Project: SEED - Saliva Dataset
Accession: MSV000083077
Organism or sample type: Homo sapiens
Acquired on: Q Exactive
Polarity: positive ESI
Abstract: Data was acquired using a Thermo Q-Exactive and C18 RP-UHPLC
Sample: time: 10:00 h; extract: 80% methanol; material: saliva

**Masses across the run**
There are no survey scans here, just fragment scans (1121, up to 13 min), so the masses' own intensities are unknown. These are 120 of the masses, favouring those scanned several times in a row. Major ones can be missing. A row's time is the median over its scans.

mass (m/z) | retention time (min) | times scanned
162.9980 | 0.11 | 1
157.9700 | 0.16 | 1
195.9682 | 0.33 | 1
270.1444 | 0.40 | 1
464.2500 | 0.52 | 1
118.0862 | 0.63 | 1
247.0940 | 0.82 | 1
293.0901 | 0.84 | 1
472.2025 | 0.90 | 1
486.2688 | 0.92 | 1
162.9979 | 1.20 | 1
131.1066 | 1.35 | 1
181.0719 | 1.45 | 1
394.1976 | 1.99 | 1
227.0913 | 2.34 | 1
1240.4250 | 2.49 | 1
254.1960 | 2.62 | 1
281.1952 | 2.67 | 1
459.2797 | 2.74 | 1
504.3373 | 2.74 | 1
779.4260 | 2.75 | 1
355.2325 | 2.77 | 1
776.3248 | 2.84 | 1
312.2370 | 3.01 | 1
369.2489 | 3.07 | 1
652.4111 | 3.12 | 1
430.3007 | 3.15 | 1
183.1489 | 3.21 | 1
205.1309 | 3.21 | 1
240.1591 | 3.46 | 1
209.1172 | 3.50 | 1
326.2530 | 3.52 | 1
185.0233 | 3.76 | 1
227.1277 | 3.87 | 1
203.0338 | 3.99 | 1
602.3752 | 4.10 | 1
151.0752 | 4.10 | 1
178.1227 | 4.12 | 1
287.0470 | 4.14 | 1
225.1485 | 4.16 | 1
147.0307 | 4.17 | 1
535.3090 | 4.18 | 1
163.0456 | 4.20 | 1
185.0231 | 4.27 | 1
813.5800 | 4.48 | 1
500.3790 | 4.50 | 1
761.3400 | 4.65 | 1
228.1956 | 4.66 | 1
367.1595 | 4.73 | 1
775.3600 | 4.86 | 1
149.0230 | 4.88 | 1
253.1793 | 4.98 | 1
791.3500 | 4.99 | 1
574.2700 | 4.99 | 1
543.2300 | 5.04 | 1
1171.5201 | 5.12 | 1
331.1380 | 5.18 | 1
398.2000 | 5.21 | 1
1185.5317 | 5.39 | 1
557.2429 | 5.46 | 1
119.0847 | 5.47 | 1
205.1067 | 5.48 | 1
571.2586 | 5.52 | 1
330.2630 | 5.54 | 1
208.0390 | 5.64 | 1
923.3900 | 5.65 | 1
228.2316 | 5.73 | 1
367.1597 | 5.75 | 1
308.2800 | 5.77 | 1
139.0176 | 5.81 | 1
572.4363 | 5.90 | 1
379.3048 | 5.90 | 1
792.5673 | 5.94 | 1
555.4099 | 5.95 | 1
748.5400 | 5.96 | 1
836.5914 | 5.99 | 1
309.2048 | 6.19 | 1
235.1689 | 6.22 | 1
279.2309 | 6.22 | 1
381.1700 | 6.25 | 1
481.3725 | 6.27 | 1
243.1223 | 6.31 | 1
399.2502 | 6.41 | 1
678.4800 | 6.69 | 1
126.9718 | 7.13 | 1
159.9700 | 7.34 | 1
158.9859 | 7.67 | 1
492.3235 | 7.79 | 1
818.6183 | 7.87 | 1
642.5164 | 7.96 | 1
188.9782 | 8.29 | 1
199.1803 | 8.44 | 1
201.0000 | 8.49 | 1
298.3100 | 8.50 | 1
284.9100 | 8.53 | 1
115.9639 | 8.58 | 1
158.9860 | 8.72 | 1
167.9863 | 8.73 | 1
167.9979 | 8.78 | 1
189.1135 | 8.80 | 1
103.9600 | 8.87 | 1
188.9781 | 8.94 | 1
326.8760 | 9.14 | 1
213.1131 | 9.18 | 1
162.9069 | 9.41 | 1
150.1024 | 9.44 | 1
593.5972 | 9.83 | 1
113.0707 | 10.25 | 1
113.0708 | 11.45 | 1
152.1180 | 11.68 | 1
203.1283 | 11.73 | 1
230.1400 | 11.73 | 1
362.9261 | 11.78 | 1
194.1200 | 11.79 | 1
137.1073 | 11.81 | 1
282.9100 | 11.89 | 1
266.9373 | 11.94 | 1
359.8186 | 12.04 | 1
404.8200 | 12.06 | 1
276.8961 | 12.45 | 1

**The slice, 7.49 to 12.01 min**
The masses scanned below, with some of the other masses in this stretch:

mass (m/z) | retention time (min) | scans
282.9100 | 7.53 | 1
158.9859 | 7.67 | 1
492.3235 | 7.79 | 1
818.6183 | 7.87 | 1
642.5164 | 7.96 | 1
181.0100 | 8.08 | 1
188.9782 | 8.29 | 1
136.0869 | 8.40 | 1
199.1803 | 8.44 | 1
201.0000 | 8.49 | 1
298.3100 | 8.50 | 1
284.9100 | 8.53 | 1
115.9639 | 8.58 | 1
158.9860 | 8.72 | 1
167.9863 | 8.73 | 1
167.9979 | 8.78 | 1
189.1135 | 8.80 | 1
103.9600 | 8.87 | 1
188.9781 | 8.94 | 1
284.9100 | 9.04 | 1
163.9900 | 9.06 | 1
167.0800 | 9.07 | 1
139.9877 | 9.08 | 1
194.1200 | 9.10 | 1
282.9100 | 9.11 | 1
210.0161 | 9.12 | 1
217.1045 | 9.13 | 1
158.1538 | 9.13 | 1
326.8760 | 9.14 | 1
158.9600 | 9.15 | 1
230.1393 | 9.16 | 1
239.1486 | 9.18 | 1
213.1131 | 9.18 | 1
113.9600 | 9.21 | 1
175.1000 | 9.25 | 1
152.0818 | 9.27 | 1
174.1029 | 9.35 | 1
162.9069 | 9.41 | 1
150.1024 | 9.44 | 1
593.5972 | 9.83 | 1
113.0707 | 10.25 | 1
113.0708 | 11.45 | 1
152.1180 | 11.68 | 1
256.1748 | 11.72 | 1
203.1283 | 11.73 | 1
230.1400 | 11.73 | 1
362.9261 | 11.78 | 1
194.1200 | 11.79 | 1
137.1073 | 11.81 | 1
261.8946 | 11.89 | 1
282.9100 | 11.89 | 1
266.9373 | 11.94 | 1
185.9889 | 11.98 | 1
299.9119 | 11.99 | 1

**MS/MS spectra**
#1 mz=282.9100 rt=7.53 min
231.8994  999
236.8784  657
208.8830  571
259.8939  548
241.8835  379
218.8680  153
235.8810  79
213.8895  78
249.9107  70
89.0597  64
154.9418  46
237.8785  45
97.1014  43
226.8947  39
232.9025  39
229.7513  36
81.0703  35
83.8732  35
Likely inorganic or metal-containing ion. Confidence 0.80.

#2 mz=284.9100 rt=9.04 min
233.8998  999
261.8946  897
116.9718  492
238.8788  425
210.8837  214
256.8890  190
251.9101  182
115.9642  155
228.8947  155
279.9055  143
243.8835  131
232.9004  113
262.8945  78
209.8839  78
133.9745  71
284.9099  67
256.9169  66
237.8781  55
Likely inorganic or metal-containing ion. Confidence 0.80.

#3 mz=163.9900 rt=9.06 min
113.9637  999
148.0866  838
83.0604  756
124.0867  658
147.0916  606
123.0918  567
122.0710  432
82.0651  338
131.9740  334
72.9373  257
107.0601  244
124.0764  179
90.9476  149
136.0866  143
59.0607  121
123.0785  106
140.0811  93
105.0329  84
No annotation.

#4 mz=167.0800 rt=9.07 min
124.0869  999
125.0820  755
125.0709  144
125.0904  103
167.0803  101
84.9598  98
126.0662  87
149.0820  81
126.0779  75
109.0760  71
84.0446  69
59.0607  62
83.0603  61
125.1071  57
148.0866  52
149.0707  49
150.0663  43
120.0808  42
Small ions: 126.0662 C5H8N3O+, 125.0820 C5H9N4+, 125.0709 C6H9N2O+, 109.0760 C6H9N2+, 84.0446 C4H6NO+, 83.0603 C4H7N2+, 59.0607 C2H7N2+.

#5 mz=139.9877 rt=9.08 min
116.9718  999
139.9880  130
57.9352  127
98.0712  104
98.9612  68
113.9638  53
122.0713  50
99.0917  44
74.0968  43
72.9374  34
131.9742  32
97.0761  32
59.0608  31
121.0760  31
Reads as nickel adduct ion (NiC4H6N2+). Confidence 0.60.

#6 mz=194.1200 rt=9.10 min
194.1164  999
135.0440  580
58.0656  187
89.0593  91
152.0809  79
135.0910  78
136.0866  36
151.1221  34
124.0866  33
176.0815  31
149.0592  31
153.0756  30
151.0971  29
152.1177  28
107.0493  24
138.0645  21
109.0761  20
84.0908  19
Ion C11H16NO2+, likely [M+H]+ of C11H15NO2; structure open. Confidence 0.88.
Fragment ions:
  194.1164 C11H16NO2+ precursor
  149.0592 C9H9O2+ loss of C2H7N
  135.0440 C8H7O2+ loss of C3H9N
  107.0493 C7H7O+ loss of C4H9NO
  58.0656 C3H8N+

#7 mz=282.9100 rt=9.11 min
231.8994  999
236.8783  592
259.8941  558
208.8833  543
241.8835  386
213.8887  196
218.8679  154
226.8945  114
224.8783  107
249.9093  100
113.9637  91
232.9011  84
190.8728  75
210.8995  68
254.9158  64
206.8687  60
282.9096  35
Likely inorganic or metal-containing ion. Confidence 0.80.

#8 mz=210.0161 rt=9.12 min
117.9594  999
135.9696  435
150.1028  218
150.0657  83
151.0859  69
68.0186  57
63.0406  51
Likely inorganic or metal-containing ion. Confidence 0.80.

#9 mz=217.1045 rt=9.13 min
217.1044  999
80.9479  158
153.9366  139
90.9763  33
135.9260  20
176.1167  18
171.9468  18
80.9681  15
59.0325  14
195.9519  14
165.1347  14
Likely inorganic or metal-containing ion. Confidence 0.80.

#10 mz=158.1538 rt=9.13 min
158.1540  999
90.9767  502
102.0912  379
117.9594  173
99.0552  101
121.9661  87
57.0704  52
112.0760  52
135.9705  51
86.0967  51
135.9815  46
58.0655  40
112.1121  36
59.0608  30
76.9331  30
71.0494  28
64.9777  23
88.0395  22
Best ion formula, uncertain: C9H20NO+. Possibly formed in the source.

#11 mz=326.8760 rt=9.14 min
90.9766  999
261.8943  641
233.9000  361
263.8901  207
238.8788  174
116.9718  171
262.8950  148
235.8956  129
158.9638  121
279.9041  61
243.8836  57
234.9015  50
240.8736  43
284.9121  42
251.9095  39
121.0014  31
Likely inorganic or metal-containing ion. Confidence 0.80.

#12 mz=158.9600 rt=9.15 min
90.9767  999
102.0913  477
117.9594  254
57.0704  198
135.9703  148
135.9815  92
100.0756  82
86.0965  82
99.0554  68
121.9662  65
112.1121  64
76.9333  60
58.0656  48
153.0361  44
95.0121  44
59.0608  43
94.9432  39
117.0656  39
Likely inorganic or metal-containing ion. Confidence 0.80.

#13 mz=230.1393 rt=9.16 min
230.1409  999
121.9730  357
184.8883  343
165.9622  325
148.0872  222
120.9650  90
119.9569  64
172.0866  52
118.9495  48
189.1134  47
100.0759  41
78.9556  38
Best ion formula, uncertain: C12H16N5+. A better scan would help confirm this.

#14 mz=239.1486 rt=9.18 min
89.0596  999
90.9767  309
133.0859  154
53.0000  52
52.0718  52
Likely pentaethylene glycol, OCCOCCOCCOCCOCCO (C10H22O6, [M+H]+). Confidence 0.78.
Fragment ions:
  133.0859 C6H13O3+ (piece *CCOCCOCCO)
  89.0596 C4H9O2+ (piece *CCOCCO)
Chance of each structure for C10H22O6 [M+H]+:
  pentaethylene glycol, OCCOCCOCCOCCOCCO, p=0.78
  something else, p=0.22

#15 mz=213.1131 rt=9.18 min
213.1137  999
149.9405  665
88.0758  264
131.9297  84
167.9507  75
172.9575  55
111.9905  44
Likely inorganic or metal-containing ion. Confidence 0.80.

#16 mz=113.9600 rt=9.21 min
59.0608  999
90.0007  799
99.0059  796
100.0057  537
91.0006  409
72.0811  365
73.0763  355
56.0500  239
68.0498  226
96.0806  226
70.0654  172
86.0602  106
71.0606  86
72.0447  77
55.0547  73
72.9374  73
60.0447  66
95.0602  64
Unknown.

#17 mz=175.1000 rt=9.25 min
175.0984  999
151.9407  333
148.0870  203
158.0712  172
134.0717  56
Ion C9H11N4+, likely [M+H]+ of C9H10N4; structure open. Confidence 0.80.
Fragment ions:
  175.0984 C9H11N4+ precursor
  158.0712 C9H8N3+ loss of NH3
  148.0870 C8H10N3+ loss of HCN
  134.0717 C7H8N3+ loss of C2H3N

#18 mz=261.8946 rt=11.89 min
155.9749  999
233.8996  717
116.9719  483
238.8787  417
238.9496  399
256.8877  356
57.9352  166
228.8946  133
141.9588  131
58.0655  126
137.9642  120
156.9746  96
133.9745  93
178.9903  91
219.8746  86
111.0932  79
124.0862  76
Likely inorganic or metal-containing ion. Confidence 0.80.

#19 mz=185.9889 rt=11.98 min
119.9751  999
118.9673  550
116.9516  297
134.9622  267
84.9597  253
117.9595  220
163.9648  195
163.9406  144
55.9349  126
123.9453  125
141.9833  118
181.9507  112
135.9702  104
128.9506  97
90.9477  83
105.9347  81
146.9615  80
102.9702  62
Likely inorganic or metal-containing ion. Confidence 0.80.

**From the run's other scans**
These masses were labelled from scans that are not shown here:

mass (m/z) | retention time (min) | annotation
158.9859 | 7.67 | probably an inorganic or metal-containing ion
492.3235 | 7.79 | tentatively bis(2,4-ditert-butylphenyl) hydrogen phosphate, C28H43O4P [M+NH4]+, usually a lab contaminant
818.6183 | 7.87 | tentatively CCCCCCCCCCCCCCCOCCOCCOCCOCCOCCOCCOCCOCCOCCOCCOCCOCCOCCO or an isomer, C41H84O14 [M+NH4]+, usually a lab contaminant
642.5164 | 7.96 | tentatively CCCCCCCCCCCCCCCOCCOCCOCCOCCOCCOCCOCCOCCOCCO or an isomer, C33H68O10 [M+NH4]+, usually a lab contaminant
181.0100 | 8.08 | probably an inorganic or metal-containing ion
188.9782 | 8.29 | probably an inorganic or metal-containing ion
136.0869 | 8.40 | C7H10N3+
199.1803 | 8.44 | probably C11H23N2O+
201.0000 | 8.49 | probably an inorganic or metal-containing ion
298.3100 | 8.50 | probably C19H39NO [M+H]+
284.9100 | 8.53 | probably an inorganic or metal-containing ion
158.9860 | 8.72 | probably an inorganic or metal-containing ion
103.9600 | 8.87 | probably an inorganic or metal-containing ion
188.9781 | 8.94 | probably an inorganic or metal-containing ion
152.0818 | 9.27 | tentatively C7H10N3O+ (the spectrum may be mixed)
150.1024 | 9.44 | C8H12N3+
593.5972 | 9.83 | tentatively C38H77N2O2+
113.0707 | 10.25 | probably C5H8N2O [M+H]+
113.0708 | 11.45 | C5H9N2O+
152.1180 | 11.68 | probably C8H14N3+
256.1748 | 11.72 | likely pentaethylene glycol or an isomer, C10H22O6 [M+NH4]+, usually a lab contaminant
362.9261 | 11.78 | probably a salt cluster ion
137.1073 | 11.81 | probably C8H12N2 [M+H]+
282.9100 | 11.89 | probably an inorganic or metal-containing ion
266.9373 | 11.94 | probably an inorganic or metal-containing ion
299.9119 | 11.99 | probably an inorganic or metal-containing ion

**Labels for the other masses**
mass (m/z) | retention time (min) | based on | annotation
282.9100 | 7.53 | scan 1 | probably an inorganic or metal-containing ion
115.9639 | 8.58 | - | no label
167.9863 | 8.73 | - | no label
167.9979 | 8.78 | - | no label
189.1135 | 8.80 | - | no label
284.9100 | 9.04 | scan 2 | probably an inorganic or metal-containing ion
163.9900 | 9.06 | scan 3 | no label
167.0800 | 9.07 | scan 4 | no label
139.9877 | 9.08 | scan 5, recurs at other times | probably a nickel adduct ion (perhaps background, or a peak's tail)
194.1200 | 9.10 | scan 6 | probably C11H15NO2 [M+H]+
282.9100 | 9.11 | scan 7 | probably an inorganic or metal-containing ion
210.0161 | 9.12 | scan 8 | probably an inorganic or metal-containing ion
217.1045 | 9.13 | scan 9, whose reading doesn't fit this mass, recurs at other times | no label (perhaps background, or a peak's tail)
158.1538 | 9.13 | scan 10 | tentatively C9H20NO+
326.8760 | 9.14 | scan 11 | probably an inorganic or metal-containing ion
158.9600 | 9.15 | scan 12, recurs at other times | probably an inorganic or metal-containing ion (perhaps background, or a peak's tail)
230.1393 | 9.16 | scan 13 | tentatively C12H16N5+
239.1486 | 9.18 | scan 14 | likely pentaethylene glycol, C10H22O6 [M+H]+, usually a lab contaminant
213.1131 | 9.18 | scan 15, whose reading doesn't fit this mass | no label
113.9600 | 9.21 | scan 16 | no label
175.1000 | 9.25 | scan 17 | probably C9H10N4 [M+H]+
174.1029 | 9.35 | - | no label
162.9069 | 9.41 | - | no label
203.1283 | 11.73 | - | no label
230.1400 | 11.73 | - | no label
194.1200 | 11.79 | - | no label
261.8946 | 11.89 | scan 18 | probably an inorganic or metal-containing ion
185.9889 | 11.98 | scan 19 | probably an inorganic or metal-containing ion